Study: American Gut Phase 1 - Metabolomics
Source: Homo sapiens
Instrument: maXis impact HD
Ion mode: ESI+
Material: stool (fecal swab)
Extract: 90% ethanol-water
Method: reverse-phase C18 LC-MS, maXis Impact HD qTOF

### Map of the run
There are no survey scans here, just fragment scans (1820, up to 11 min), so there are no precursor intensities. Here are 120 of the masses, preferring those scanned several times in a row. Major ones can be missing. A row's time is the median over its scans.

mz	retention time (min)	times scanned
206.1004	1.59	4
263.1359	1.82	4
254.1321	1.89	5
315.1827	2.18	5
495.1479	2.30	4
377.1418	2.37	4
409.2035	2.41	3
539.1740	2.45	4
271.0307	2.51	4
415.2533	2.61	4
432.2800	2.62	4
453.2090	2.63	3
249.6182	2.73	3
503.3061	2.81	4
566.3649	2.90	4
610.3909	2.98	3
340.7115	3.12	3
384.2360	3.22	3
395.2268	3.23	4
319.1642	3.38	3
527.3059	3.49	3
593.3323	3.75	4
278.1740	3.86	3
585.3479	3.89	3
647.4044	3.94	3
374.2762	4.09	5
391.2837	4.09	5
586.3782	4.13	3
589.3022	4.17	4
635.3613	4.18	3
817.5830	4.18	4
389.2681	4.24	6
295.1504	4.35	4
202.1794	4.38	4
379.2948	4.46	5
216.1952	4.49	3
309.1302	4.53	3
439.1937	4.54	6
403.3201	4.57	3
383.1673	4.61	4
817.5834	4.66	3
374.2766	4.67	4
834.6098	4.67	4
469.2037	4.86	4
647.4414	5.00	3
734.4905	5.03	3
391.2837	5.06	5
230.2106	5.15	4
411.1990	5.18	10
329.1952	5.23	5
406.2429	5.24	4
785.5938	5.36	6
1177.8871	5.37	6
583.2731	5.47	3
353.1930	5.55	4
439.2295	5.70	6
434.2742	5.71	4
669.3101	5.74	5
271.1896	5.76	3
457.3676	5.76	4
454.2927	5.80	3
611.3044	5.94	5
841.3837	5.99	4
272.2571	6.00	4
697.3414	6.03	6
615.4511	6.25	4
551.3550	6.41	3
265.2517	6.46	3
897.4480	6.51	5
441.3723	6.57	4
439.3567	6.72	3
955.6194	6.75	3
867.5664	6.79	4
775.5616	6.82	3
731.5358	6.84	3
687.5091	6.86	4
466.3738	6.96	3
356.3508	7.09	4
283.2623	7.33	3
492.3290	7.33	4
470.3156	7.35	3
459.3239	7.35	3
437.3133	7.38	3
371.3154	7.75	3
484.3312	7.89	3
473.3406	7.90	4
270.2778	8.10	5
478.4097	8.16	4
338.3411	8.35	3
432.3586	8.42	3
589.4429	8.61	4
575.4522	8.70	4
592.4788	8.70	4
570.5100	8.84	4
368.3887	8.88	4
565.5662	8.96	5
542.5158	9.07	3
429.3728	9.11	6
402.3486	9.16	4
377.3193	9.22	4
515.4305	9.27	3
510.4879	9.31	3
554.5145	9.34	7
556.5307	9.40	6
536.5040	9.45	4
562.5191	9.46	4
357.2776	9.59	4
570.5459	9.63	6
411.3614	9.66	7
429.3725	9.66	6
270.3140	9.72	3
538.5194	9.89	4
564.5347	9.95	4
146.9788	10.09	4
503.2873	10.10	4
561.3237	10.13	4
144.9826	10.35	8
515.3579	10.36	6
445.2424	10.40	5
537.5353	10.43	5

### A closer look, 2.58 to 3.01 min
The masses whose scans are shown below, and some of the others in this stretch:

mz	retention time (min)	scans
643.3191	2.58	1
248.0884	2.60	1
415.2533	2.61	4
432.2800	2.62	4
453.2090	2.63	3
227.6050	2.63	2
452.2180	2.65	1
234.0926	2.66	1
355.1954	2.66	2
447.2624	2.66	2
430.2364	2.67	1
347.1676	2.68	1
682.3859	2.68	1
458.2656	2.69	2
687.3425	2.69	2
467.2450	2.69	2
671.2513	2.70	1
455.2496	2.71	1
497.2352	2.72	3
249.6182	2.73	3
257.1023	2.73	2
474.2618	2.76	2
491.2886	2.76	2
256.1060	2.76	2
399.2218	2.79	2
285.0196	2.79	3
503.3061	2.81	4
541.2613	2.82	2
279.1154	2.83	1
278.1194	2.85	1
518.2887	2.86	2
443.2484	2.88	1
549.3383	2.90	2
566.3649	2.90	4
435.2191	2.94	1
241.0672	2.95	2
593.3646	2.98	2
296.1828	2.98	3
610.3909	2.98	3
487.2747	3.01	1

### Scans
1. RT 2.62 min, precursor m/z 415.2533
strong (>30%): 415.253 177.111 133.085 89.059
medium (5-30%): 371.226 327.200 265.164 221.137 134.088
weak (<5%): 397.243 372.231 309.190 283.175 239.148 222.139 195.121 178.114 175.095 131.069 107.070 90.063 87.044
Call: [M+H]+ of Nonaethylene glycol (C18H38O10); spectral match. OCCOCCOCCOCCOCCOCCOCCOCCOCCO Isomers are not excluded.
Peak formulas, by exact mass:
  87.044 = C4H7O2+
  89.059 = C4H9O2+ (*CCOCCO)
  107.070 = C4H11O3+ (*OCCOCCO)
  131.069 = C6H11O3+
  133.085 = C6H13O3+ (*CCOCCOCCO)
  175.095 = C8H15O4+
  177.111 = C8H17O4+ (*CCOCCOCCOCCO)
  195.121 = C8H19O5+ (*OCCOCCOCCOCCO)
  221.137 = C10H21O5+ (*CCOCCOCCOCCOCCO)
  239.148 = C10H23O6+ (*OCCOCCOCCOCCOCCO)
  265.164 = C12H25O6+ (*CCOCCOCCOCCOCCOCCO)
  283.175 = C12H27O7+ (*OCCOCCOCCOCCOCCOCCO)
  309.190 = C14H29O7+ (*CCOCCOCCOCCOCCOCCOCCO)
  327.200 = C14H31O8+ (*OCCOCCOCCOCCOCCOCCOCCO)
  371.226 = C16H35O9+ (C2H4O lost)
  397.243 = C18H37O9+ (H2O lost)
  415.253 = C18H39O10+ (precursor)

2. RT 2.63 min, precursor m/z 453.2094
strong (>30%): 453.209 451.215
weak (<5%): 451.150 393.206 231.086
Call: Comes out with scan 1, and the two masses fit one molecule, C18H38O10, as [M+H]+ there and [M+K]+ here. The ion is then C18H38KO10+.

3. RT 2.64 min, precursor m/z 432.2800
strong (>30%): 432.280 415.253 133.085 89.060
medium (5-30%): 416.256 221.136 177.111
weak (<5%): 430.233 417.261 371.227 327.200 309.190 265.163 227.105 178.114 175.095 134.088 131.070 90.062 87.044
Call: Elutes with scan 1, and the two masses fit one molecule, C18H38O10, as [M+H]+ there and [M+NH4]+ here. [M+NH4]+ of C18H38O10, probably Nonaethylene glycol, OCCOCCOCCOCCOCCOCCOCCOCCOCCO. (p = 0.87). Likely class: Organooxygen compounds.
Chance of each structure for C18H38O10 [M+NH4]+:
  Nonaethylene glycol, OCCOCCOCCOCCOCCOCCOCCOCCOCCO (0.87)
  other (0.13)
Peak formulas, by exact mass:
  89.060 = C4H9O2+ (*CCOCCO)
  133.085 = C6H13O3+ (*CCOCCOCCO)
  177.111 = C8H17O4+ (*CCOCCOCCOCCO)
  221.136 = C10H21O5+ (*CCOCCOCCOCCOCCO)
  415.253 = C18H39O10+ (NH3 lost)
  432.280 = C18H42NO10+ (precursor)

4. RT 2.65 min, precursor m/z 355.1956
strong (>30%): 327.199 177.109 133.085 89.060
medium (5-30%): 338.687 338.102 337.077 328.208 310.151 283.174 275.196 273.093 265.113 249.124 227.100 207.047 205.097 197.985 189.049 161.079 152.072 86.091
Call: Best ion formula, uncertain: C15H31O9+. (p = 0.58).
Chance of each structure for C15H30O9 [M+H]+:
  O=C(O)CCOCCOCCOCCOCCOCCOCCO (0.48)
  other (0.52)
Peak formulas, by exact mass:
  89.060 = C4H9O2+
  133.085 = C6H13O3+
  161.079 = C7H13O4+ (C8H18O5 lost)
  283.174 = C12H27O7+ (C3H4O2 lost)
  327.199 = C14H31O8+ (CO lost)

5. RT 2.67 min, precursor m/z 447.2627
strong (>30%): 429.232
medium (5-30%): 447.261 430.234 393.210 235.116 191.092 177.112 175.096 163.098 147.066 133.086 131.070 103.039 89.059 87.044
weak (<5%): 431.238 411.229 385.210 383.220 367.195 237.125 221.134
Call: Small ions: 103.039 C4H7O3+, 89.059 C4H9O2+, 87.044 C4H7O2+.

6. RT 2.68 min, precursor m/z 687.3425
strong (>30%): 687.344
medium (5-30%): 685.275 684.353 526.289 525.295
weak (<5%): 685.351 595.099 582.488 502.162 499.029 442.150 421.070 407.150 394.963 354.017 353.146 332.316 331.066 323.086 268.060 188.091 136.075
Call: Best ion formula, uncertain: C28H56NaO17+. A better scan would help confirm this.

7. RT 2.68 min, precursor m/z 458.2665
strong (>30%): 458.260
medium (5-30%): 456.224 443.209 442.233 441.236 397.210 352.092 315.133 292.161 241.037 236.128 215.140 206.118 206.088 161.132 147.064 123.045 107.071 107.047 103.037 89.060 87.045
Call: Small ions: 161.132 C12H17+, 103.037 C4H7O3+, 89.060 C4H9O2+, 87.045 C4H7O2+.

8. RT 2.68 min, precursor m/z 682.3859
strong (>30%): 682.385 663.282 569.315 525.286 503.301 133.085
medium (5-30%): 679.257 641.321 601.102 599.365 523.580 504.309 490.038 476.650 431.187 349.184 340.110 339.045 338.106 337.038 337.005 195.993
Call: Ion formula C28H60NO17+; adduct and structure open. A better scan would help confirm this.

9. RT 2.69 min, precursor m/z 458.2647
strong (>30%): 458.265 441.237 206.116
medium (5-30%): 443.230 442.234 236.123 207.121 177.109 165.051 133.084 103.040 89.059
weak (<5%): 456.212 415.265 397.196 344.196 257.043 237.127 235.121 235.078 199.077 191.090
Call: Best ion formula, uncertain: C25H36N3O5+. (p = 0.68).
Peak formulas, by exact mass:
  103.040 = C7H5N+•
  165.051 = C7H7N3O2+•
  191.090 = C8H15O5+
  206.116 = C12H16NO2+
  235.121 = C16H15N2+
  236.123 = C8H18N3O5+
  257.043 = C14H9O5+
  344.196 = C19H26N3O3+ (C6H10O2 lost)
  441.237 = C25H33N2O5+ (NH3 lost)
  442.234 = C24H32N3O5+ (CH4 lost)
  458.265 = C25H36N3O5+ (precursor)

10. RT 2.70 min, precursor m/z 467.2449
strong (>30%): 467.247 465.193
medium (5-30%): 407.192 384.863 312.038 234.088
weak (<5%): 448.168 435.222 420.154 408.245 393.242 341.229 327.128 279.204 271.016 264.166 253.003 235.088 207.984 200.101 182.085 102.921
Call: Best ion formula, uncertain: C19H40NaO11+. This ion alone may not settle the call.

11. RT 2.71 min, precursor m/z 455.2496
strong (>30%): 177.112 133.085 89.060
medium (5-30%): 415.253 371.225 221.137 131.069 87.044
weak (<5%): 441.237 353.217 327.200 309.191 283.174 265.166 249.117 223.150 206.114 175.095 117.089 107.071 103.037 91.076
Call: Best ion formula, uncertain: C20H39O11+. A better scan would help confirm this. (p = 0.84).
Peak formulas, by exact mass:
  87.044 = C4H7O2+
  89.060 = C4H9O2+
  107.071 = C4H11O3+
  131.069 = C6H11O3+
  133.085 = C6H13O3+
  177.112 = C8H17O4+
  221.137 = C10H21O5+
  309.191 = C14H29O7+ (C6H10O4 lost)
  371.225 = C16H35O9+ (C4H4O2 lost)

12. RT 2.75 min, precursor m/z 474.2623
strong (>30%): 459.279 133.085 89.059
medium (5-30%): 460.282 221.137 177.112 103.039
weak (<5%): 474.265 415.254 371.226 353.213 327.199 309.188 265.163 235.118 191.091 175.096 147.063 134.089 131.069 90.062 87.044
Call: Small ions: 103.039 C4H7O3+, 89.059 C4H9O2+.

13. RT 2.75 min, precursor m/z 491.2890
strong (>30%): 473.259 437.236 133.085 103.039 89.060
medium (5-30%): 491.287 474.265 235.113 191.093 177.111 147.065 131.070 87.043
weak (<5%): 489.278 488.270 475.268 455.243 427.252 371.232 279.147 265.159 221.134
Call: Best ion formula, uncertain: C28H44O5P+. The call may need more than this one scan.

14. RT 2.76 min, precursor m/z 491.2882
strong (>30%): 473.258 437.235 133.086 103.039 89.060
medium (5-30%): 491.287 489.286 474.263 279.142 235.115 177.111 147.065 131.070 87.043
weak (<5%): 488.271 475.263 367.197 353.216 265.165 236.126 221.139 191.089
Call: Best ion formula, uncertain: C28H44O5P+. The call may need more than this one scan.

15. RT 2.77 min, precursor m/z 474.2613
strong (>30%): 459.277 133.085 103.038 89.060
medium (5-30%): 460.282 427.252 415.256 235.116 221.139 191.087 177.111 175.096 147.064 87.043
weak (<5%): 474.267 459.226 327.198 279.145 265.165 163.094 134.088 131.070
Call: Small ions: 103.038 C4H7O3+, 89.060 C4H9O2+, 87.043 C4H7O2+.

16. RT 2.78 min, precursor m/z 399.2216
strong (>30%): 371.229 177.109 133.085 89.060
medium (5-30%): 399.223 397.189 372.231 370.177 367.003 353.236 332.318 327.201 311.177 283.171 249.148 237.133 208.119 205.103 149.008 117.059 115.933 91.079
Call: Likely formula C17H34O10 ([M+H]+, ion C17H35O10+). A better scan would help confirm this. (p = 0.83).
Chance of each structure for C17H34O10 [M+H]+:
  O=C(O)CCOCCOCCOCCOCCOCCOCCOCCO (0.31)
  COC(=O)COCCOCCOCCOCCOCCOCCOCCO (0.05)
  other (0.64)
Peak formulas, by exact mass:
  89.060 = C4H9O2+
  133.085 = C6H13O3+
  149.008 = C4H5O6+
  237.133 = C10H21O6+ (C7H14O4 lost)
  249.148 = C15H21O3+
  327.201 = C14H31O8+ (C3H4O2 lost)
  371.229 = C16H35O9+ (CO lost)
  399.223 = C17H35O10+ (precursor)

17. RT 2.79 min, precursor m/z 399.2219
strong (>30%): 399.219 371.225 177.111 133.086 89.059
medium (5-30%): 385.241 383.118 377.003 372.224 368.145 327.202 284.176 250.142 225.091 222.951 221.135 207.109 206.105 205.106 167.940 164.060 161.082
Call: Likely formula C17H34O10 ([M+H]+, ion C17H35O10+). (p = 0.85).
Chance of each structure for C17H34O10 [M+H]+:
  O=C(O)CCOCCOCCOCCOCCOCCOCCOCCO (0.47)
  COC(=O)COCCOCCOCCOCCOCCOCCOCCO (0.07)
  other (0.46)
Peak formulas, by exact mass:
  89.059 = C4H9O2+
  133.086 = C6H13O3+
  177.111 = C8H17O4+
  205.106 = C9H17O5+ (C8H18O5 lost)
  327.202 = C14H31O8+ (C3H4O2 lost)
  371.225 = C16H35O9+ (CO lost)
  399.219 = C17H35O10+ (precursor)

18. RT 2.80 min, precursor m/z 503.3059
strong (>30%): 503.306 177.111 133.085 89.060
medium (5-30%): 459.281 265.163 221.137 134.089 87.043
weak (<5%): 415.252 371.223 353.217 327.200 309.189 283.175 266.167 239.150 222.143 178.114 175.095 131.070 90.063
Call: Neutral formula C22H46O12 ([M+H]+); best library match undecaethylene glycol, SMILES OCCOCCOCCOCCOCCOCCOCCOCCOCCOCCOCCO. Compound class: Organic oxygen compounds > Organooxygen compounds.
Peak formulas, by exact mass:
  87.043 = C4H7O2+
  89.060 = C4H9O2+ (*CCOCCO)
  131.070 = C6H11O3+
  133.085 = C6H13O3+ (*CCOCCOCCO)
  175.095 = C8H15O4+
  177.111 = C8H17O4+ (*CCOCCOCCOCCO)
  221.137 = C10H21O5+ (*CCOCCOCCOCCOCCO)
  265.163 = C12H25O6+ (*CCOCCOCCOCCOCCOCCO)
  283.175 = C12H27O7+ (*OCCOCCOCCOCCOCCOCCO)
  327.200 = C14H31O8+ (*OCCOCCOCCOCCOCCOCCOCCO)
  459.281 = C20H43O11+ (C2H4O lost)
  503.306 = C22H47O12+ (precursor)

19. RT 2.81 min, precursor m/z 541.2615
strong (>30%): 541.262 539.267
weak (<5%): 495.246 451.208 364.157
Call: Elutes with scan 18, and the two masses fit one molecule, C22H46O12, as [M+H]+ there and [M+K]+ here. The ion is then C22H46KO12+.

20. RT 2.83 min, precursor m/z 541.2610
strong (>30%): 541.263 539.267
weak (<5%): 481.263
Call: Comes out with scan 18, and together they fit one molecule, C22H46O12, as [M+H]+ there and [M+K]+ here. That would make the ion C22H46KO12+.

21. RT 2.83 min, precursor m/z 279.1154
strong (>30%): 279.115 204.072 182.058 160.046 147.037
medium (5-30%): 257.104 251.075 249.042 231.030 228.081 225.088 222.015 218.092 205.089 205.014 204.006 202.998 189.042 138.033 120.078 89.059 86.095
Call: Small ions: 89.059 C4H9O2+, 86.095 C5H12N+.

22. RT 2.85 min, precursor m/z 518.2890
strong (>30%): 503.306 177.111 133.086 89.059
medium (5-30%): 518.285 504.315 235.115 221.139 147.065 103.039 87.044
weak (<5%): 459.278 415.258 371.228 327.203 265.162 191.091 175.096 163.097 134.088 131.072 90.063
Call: Small ions: 103.039 C4H7O3+, 89.059 C4H9O2+, 87.044 C4H7O2+.

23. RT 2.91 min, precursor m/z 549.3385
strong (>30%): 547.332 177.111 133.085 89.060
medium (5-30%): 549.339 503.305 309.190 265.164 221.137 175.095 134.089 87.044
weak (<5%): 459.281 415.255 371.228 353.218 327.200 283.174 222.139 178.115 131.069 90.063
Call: Small ions: 89.060 C4H9O2+, 87.044 C4H7O2+.

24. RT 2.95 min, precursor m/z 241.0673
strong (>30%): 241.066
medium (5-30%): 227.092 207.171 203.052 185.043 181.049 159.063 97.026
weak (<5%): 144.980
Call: Tentatively triacetin, CC(=O)OCC(COC(C)=O)OC(C)=O (C9H14O6, [M+Na]+). (p = 0.61).
Chance of each structure for C9H14O6 [M+Na]+:
  triacetin, CC(=O)OCC(COC(C)=O)OC(C)=O (0.61)
  dimethyl 3-acetyloxypentanedioate, COC(=O)CC(CC(=O)OC)OC(C)=O (0.07)
  other (0.32)
Peak formulas, by exact mass:
  97.026 = C3H6NaO2+ (C6H8O4 lost)
  159.063 = C5H12NaO4+ (C4H2O2 lost)
  181.049 = C9H9O4+
  203.052 = C6H12NaO6+ (C3H2 lost)
  241.066 = C9H14NaO6+ (precursor)

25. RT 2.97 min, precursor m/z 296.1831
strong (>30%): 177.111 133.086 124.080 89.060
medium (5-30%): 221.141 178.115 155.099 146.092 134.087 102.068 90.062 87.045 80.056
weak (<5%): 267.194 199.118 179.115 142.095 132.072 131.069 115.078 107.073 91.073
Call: Tentative formulas, best first: C16H26NO4+ 0.18. Small ions: 89.060 C4H9O2+.

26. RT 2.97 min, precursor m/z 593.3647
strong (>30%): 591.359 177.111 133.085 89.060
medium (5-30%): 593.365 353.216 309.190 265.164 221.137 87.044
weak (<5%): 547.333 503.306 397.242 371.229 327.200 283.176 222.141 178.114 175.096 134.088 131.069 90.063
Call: Small ions: 89.060 C4H9O2+, 87.044 C4H7O2+.

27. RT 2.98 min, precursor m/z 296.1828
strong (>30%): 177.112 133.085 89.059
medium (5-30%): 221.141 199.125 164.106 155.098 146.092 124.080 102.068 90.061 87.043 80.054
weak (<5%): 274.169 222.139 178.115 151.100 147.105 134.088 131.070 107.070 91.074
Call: Tentative formulas, best first: C16H26NO4+ 0.29. Small ions: 89.059 C4H9O2+, 87.043 C4H7O2+.

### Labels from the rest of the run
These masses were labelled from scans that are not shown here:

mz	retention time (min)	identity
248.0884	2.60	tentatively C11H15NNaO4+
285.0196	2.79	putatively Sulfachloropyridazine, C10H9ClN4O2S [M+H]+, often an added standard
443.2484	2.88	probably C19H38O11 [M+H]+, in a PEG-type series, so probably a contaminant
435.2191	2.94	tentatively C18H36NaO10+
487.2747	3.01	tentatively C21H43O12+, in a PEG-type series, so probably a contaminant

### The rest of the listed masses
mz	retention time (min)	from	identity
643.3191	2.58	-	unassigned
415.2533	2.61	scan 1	putatively Nonaethylene glycol, C18H38O10 [M+H]+, usually a lab contaminant
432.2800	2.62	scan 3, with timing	probably [M+NH4]+ of the molecule that gives 415.2533 (putatively Nonaethylene glycol), usually a lab contaminant
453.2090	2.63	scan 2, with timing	probably [M+K]+ of the molecule that gives 415.2533 (putatively Nonaethylene glycol), usually a lab contaminant
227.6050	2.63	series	likely a PEG-type polymer or detergent, one of a series 44.026 Da apart in neutral mass
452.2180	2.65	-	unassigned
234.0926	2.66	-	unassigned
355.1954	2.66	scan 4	tentatively C15H31O9+, in a PEG-type series, so probably a contaminant
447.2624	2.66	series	likely a PEG-type polymer or detergent, one of a series 44.026 Da apart in neutral mass
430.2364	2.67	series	likely a PEG-type polymer or detergent, one of a series 44.026 Da apart in neutral mass
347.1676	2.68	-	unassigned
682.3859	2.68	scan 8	probably C28H60NO17+
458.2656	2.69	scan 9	tentatively C25H36N3O5+
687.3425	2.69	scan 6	tentatively C28H56NaO17+
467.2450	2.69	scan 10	tentatively C19H40NaO11+
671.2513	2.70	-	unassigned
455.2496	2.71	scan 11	tentatively C20H39O11+
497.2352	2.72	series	likely a PEG-type polymer or detergent, one of a series 44.026 Da apart in neutral mass
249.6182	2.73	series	likely a PEG-type polymer or detergent, one of a series 44.026 Da apart in neutral mass
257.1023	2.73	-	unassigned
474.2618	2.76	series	likely a PEG-type polymer or detergent, one of a series 44.026 Da apart in neutral mass
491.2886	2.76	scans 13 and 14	tentatively C28H44O5P+, in a PEG-type series, so probably a contaminant
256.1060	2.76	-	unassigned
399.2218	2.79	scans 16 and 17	probably C17H34O10 [M+H]+, in a PEG-type series, so probably a contaminant
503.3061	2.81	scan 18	putatively undecaethylene glycol, C22H46O12 [M+H]+, usually a lab contaminant
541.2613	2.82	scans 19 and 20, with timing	probably [M+K]+ of the molecule that gives 503.3061 (putatively undecaethylene glycol), usually a lab contaminant
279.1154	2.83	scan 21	unassigned
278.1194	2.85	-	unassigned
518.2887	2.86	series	likely a PEG-type polymer or detergent, one of a series 44.026 Da apart in neutral mass
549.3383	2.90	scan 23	unassigned
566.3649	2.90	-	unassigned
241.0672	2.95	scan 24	tentatively triacetin, C9H14O6 [M+Na]+
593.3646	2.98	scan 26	unassigned
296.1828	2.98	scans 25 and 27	unassigned
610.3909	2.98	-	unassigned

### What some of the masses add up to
- At 2.61 min, 3 masses probably come from one molecule, putatively Nonaethylene glycol (C18H38O10), usually a lab contaminant: 415.2533 [M+H]+, 432.2800 [M+NH4]+ and 453.2090 [M+K]+.
- At 2.81 min, 2 masses probably come from one molecule, putatively undecaethylene glycol (C22H46O12), usually a lab contaminant: 503.3061 [M+H]+ and 541.2613 [M+K]+.